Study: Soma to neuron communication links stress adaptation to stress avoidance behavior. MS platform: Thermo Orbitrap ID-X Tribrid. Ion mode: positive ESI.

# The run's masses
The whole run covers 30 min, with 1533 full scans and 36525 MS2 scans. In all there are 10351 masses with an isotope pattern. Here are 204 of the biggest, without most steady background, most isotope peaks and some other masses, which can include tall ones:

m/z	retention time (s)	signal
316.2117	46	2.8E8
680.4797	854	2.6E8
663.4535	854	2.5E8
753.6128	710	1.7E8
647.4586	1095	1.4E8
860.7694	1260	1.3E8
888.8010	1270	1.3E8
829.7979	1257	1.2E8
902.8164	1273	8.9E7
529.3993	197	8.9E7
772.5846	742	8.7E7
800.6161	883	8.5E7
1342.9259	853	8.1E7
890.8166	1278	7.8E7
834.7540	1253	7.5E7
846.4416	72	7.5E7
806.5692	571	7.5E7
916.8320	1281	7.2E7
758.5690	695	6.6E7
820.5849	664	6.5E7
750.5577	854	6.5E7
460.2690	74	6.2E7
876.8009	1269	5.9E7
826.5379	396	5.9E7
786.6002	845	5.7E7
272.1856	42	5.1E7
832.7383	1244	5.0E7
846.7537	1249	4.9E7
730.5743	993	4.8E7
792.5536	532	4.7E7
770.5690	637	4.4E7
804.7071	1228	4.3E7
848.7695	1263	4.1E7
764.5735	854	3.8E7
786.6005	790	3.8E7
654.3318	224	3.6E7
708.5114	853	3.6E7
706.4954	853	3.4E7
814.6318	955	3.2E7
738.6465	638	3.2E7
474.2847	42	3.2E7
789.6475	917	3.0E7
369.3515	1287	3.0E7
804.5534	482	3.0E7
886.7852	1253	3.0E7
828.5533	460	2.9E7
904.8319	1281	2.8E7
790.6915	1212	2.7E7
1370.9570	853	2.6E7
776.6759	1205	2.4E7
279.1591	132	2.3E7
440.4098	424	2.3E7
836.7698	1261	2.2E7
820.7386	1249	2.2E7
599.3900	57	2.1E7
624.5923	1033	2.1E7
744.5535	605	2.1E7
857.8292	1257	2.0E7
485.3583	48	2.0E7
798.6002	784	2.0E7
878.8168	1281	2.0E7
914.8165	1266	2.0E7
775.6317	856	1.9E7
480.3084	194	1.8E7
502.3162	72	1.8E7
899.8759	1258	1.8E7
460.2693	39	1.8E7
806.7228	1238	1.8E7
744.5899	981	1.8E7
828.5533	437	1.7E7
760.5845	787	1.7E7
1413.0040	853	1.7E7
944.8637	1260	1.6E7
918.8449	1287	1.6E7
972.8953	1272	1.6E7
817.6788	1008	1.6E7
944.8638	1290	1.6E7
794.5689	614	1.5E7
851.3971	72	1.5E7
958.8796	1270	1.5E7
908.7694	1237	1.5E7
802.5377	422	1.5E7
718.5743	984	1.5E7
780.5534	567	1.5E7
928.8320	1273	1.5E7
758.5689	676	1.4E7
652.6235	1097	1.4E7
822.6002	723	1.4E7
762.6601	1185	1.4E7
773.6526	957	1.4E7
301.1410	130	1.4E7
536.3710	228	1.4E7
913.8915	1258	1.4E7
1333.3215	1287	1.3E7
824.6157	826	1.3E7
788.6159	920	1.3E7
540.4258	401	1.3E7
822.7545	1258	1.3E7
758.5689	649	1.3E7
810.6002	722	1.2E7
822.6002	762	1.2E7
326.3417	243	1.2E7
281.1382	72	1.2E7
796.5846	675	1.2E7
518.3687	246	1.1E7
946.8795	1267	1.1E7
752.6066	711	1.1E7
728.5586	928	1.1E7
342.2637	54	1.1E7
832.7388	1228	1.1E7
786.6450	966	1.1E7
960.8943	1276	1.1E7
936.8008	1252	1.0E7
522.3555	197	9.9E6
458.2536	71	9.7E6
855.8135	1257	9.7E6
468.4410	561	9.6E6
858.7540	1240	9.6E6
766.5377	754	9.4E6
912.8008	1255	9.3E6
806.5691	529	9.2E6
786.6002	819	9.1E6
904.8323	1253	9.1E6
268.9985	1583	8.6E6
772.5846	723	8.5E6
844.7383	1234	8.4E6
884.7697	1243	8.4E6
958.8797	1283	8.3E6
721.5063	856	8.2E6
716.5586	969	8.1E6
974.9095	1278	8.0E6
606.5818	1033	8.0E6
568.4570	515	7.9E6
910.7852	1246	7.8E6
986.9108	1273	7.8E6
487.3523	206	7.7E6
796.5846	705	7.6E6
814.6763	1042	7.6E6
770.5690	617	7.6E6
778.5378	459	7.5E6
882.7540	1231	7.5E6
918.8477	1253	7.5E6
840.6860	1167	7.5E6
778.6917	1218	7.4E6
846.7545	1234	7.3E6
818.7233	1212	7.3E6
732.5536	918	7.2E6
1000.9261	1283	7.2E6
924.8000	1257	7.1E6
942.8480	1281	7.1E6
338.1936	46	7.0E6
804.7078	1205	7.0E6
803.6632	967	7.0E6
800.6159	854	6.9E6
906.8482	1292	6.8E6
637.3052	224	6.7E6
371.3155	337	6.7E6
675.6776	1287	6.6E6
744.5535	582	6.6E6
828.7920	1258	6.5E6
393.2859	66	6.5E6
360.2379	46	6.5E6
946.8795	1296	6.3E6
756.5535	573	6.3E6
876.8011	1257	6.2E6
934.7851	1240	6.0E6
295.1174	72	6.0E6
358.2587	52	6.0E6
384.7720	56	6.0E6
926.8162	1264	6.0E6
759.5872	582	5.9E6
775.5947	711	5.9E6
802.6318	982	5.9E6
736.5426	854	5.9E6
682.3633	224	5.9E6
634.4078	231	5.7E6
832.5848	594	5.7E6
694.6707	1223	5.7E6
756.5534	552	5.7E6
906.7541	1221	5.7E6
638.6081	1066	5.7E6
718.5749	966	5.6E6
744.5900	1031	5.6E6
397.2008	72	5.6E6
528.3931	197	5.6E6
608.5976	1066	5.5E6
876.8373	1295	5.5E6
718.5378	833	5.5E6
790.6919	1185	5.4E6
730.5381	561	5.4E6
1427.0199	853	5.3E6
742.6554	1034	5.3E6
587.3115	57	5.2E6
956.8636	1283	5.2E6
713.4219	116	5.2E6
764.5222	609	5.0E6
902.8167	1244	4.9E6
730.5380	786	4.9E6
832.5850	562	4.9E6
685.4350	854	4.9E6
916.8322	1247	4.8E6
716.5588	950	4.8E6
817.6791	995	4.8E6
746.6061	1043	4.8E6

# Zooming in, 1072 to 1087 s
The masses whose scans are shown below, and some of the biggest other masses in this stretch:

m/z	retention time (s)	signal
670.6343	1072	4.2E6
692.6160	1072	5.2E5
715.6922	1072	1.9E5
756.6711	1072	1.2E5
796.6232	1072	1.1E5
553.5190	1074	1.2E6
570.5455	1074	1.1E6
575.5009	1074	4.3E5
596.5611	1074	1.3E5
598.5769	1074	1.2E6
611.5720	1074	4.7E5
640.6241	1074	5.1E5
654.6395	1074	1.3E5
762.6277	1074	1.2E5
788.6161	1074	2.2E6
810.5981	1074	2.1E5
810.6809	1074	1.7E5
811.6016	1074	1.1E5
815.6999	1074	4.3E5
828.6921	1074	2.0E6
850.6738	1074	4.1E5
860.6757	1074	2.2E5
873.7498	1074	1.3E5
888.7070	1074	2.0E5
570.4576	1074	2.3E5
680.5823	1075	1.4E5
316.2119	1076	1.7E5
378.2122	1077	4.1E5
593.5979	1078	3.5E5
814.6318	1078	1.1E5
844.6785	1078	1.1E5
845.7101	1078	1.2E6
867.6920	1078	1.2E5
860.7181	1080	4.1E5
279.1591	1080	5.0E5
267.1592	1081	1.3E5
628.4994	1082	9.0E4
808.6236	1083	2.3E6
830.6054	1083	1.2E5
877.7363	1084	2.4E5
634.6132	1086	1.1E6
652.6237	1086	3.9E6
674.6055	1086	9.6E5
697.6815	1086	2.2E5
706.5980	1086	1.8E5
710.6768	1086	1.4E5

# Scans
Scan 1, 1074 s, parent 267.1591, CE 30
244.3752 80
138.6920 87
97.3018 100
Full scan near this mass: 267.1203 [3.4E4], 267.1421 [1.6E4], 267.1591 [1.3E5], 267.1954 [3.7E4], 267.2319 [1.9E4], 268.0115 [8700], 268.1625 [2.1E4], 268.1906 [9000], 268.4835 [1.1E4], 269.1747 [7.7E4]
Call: Ion formula C15H23O4+; adduct and structure open. This scan alone may not settle the call. Much of the strong signal is not assigned to this ion.

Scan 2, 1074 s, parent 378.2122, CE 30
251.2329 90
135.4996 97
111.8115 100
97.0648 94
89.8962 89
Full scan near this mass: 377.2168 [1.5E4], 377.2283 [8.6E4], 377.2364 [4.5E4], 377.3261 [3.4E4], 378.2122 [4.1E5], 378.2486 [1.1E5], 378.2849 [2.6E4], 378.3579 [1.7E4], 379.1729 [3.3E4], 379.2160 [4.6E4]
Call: Best ion formula, uncertain: C17H32NO8+. This scan alone may not settle the call. Much of the strong signal is not assigned to this ion.

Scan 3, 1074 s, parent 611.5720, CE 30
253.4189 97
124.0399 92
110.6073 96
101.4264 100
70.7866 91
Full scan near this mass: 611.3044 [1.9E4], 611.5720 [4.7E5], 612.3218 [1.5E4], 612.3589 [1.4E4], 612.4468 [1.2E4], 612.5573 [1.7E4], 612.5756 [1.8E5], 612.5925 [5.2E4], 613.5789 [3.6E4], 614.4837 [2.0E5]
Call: Best ion formula, uncertain: C37H75N2O4+. This ion alone may not settle the call. Much of the strong signal is not assigned to this ion.

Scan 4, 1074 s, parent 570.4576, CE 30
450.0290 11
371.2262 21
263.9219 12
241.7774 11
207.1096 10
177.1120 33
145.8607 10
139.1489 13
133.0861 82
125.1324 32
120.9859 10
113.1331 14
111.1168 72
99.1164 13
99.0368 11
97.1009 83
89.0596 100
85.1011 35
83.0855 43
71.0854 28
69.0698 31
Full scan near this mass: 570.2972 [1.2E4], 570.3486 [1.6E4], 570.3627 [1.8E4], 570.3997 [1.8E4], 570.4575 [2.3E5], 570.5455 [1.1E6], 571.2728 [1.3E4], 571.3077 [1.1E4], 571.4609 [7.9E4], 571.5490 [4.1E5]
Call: Ion C29H64NO9+, likely [M+NH4]+ of C29H60O9; structure open. (p = 0.74) The spectrum may be mixed.
Peak assignments:
- 69.0698 C5H9+
- 71.0854 C5H11+
- 83.0855 C6H11+
- 85.1011 C6H13+
- 89.0596 C4H9O2+
- 97.1009 C7H13+
- 99.1164 C7H15+
- 111.1168 C8H15+
- 113.1331 C8H17+
- 125.1324 C9H17+
- 133.0861 C6H13O3+
- 139.1489 C10H19+
- 177.1120 C8H17O4+
- 371.2262 C16H35O9+ (C13H29N lost)
Chance of each structure for C29H60O9 [M+NH4]+:
- 14% CCCCCCCCCCCCCOCCOCCOCCOCCOCCOCCOCCOCCO
- 5% CC(C)CCCCCCCCCCOCCOCCOCCOCCOCCOCCOCCOCCO
- 81% other

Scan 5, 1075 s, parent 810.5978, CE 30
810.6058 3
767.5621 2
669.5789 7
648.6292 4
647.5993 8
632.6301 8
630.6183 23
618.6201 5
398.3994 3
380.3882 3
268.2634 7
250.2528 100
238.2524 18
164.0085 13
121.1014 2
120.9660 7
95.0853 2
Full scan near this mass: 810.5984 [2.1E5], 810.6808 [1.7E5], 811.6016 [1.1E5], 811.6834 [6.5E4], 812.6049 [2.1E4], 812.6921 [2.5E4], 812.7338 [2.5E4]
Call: Tentatively the lipid PE 39:1 (C44H86NO8P, [M+Na]+). This ion alone may not settle the call. (p = 0.65).
Peak assignments:
- 164.0085 C2H8NNaO4P+
- 238.2524 C16H32N+
- 250.2528 C17H32N+
- 268.2634 C17H34NO+
- 630.6183 C42H80NO2+ (C2H6NaO6P lost)
- 632.6301 C40H83NNaO2+ (C4H3O6P lost)
- 648.6292 C42H82NO3+ (C2H4NaO5P lost)
- 669.5789 C42H78NaO4+ (C2H8NO4P lost)
- 810.6058 C44H86NNaO8P+ (precursor)

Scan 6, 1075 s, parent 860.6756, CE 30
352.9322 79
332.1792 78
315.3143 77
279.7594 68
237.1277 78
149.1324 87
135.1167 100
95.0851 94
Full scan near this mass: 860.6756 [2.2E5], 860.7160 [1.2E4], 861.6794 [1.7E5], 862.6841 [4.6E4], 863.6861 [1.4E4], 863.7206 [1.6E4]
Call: Best ion formula, uncertain: C55H90NO6+. This scan alone may not settle the call. (p = 0.71).
Peak assignments:
- 95.0851 C7H11+
- 135.1167 C10H15+
- 149.1324 C11H17+
- 237.1277 C17H17O+

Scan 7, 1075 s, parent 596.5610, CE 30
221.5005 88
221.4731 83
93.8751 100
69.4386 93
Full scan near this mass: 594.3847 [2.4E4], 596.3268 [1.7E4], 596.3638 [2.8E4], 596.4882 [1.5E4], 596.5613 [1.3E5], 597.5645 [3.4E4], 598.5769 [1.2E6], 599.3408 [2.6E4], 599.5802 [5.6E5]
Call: Ion formula C37H74NO4+; adduct and structure open. This scan alone may not settle the call. Much of the strong signal is not assigned to this ion.

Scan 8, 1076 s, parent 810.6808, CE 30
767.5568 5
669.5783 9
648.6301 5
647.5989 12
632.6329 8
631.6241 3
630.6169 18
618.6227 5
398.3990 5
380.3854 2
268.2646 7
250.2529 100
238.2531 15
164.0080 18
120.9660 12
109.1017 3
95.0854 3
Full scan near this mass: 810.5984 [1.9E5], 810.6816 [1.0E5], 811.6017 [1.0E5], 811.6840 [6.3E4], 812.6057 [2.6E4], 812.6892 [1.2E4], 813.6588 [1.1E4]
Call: Tentatively the lipid HexCer 42:2;O2 (C48H91NO8, [M+H]+). (p = 0.53) The spectrum may be mixed.
Peak assignments:
- 238.2531 C16H32N+
- 250.2529 C17H32N+
- 398.3990 C25H52NO2+
- 630.6169 C42H80NO2+ (C6H12O6 lost)
- 632.6329 C42H82NO2+ (C6H10O6 lost)
- 647.5989 C45H77NO+•

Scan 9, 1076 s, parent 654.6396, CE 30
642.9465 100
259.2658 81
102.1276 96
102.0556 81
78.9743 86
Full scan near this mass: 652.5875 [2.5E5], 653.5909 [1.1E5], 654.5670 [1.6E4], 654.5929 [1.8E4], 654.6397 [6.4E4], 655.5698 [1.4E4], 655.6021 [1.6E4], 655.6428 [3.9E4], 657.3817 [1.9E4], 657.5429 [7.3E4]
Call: Best ion formula, uncertain: C41H84NO4+. This scan alone may not settle the call. Much of the strong signal is not assigned to this ion.

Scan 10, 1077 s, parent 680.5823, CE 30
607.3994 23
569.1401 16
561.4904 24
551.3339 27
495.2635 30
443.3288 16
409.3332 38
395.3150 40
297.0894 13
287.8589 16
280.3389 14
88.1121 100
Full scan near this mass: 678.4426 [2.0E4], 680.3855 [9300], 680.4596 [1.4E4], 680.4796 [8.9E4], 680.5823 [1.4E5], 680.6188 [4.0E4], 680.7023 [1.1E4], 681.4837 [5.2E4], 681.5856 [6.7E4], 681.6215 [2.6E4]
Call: Best ion formula, uncertain: C41H78NO6+. This scan alone may not settle the call. The spectrum may be mixed.

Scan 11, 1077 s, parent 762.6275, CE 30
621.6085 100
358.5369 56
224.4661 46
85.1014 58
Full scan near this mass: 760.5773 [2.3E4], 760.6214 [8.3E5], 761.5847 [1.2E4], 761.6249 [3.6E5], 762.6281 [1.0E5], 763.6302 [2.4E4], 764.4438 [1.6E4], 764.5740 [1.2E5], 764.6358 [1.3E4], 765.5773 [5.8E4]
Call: Best ion formula, uncertain: C43H87NO7P+. The selected precursor is its M+2 isotope peak. (p = 0.81)

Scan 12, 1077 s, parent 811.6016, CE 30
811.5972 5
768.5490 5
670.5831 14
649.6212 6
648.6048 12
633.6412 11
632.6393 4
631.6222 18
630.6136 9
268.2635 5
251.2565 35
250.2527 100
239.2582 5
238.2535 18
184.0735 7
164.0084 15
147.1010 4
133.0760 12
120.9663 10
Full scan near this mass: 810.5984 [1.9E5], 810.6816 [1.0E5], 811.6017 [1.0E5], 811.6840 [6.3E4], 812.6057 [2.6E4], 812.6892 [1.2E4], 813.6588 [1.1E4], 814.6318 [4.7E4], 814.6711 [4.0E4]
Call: Mass differences fit C2H8NO4P to 670.5831. By mass alone: 133.0760 C8H9N2+.

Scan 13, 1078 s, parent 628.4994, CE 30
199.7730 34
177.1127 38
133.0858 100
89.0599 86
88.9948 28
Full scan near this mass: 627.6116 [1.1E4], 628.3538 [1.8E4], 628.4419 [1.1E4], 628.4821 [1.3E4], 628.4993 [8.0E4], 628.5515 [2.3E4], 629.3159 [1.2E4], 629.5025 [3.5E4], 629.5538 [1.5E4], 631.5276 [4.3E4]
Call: Ion C32H70NO10+, likely [M+NH4]+ of C32H66O10; structure open. (p = 0.72).
Peak assignments:
- 89.0599 C4H9O2+
- 133.0858 C6H13O3+
- 177.1127 C8H17O4+
Chance of each structure for C32H66O10 [M+NH4]+:
- 30% CCCCCCCCCCCCCCOCCOCCOCCOCCOCCOCCOCCOCCOCCO
- 5% CCCCCCCCOCCOCCOCCOCCOCCOCCOCCOCCOCCOCCCCCC
- 5% CCCCCCCOCCOCCOCCOCCOCCOCCOCCOCCOCCOCCCCCCC
- 60% other

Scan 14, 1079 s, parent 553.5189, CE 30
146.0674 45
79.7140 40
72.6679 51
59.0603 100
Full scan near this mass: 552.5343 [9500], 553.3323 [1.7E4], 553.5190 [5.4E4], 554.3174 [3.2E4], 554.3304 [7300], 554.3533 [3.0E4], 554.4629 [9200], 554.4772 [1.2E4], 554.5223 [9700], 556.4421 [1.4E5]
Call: Best ion formula, uncertain: C35H69O4+. This scan alone may not settle the call. Much of the strong signal is not assigned to this ion.

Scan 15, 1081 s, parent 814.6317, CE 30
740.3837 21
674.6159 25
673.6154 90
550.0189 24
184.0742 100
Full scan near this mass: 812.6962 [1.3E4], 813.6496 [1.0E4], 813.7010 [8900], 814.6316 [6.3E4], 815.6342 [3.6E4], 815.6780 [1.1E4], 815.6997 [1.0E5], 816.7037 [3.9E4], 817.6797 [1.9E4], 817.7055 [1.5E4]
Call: Best ion formula, uncertain: C46H89NO8P+.

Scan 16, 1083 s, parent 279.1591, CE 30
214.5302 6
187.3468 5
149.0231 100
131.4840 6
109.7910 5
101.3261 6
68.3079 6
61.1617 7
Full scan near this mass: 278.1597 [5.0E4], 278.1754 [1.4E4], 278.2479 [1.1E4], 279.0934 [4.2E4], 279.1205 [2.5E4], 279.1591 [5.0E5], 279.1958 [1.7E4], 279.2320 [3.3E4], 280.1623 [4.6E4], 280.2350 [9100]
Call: Ion formula C16H23O4+; adduct and structure open. (p = 0.98). Class: Benzene and substituted derivatives. This scan alone may not settle the call.
Peak assignments:
- 149.0231 C8H5O3+ (C8H18O lost)
Chance of each structure for C16H22O4 [M+H]+:
- 23% Dibutyl phthalate, CCCCOC(=O)c1ccccc1C(=O)OCCCC
- 14% Diisobutyl phthalate, CC(C)COC(=O)c1ccccc1C(=O)OCC(C)C
- 3% Octyl hydrogen phthalate, CCCCCCCCOC(=O)c1ccccc1C(=O)O
- 60% other

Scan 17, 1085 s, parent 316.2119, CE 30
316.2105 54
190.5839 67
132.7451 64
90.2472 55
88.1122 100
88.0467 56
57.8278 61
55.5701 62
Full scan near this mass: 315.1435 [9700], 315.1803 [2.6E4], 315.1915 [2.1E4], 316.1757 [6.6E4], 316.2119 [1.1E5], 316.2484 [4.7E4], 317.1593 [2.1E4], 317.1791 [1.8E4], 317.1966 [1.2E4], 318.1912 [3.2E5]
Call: Best ion formula, uncertain: C16H30NO5+. This scan alone may not settle the call. Much of the strong signal is not assigned to this ion. The spectrum may be mixed.

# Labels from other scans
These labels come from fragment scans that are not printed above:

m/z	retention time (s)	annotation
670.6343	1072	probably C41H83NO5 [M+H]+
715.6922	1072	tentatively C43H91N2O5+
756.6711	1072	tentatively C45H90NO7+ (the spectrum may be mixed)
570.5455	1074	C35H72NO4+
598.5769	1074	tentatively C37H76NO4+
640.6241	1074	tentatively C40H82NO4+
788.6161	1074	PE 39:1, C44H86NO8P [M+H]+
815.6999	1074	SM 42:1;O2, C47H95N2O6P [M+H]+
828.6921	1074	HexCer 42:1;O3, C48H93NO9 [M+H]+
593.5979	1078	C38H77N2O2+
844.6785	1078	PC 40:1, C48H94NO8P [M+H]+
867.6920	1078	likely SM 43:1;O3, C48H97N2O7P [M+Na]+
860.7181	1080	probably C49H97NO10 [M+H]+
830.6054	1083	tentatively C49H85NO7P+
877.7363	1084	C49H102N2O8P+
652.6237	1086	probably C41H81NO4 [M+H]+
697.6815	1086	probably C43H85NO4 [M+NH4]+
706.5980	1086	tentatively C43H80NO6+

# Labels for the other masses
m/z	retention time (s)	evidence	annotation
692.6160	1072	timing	probably [M+Na]+ of the molecule that gives 670.6343 (C41H83NO5)
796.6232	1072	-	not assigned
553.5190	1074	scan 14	tentatively C35H69O4+ (the spectrum may be mixed)
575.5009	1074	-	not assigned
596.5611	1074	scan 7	probably C37H74NO4+ (the spectrum may be mixed)
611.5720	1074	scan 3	tentatively C37H75N2O4+ (the spectrum may be mixed)
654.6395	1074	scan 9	tentatively C41H84NO4+ (the spectrum may be mixed)
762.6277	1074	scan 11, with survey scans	probably an isotope peak of 760.6214
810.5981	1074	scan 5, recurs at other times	tentatively PE 39:1, C44H86NO8P [M+Na]+ (perhaps background, or a peak's tail)
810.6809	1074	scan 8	tentatively HexCer 42:2;O2, C48H91NO8 [M+H]+ (the spectrum may be mixed)
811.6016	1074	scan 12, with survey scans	probably an isotope peak of 810.5981
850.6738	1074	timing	probably [M+Na]+ of the molecule that gives 828.6921 (HexCer 42:1;O3)
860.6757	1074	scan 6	tentatively C55H90NO6+
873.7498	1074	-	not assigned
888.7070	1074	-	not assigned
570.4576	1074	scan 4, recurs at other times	probably C29H60O9 [M+NH4]+ (the spectrum may be mixed) (perhaps background, or a peak's tail)
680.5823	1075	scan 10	tentatively C41H78NO6+ (the spectrum may be mixed)
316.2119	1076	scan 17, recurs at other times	tentatively C16H30NO5+ (the spectrum may be mixed) (perhaps background, or a peak's tail)
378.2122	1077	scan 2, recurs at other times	tentatively C17H32NO8+ (the spectrum may be mixed) (perhaps background, or a peak's tail)
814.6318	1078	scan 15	tentatively C46H89NO8P+
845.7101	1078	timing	probably [M+H]+ of the molecule that gives 867.6920 (likely SM 43:1;O3)
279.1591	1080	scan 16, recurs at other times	probably C16H23O4+ (perhaps background, or a peak's tail)
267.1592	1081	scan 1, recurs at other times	probably C15H23O4+ (the spectrum may be mixed) (perhaps background, or a peak's tail)
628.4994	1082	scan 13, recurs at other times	probably C32H66O10 [M+NH4]+ (perhaps background, or a peak's tail)
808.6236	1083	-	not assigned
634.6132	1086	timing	probably [M+H-H2O]+ of the molecule that gives 652.6237 (C41H81NO4)
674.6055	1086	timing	probably [M+Na]+ of the molecule that gives 652.6237 (C41H81NO4)
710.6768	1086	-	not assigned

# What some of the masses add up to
- At 1072 s, 2 masses probably come from one molecule, C41H83NO5: 670.6343 [M+H]+ and 692.6160 [M+Na]+.
- At 1074 s, 2 masses probably come from one molecule, HexCer 42:1;O3 (C48H93NO9): 828.6921 [M+H]+ and 850.6738 [M+Na]+.
- At 1078 s, 2 masses probably come from one molecule, likely SM 43:1;O3 (C48H97N2O7P): 867.6920 [M+Na]+ and 845.7101 [M+H]+.
- At 1086 s, 3 masses probably come from one molecule, C41H81NO4: 652.6237 [M+H]+, 674.6055 [M+Na]+ and 634.6132 [M+H-H2O]+.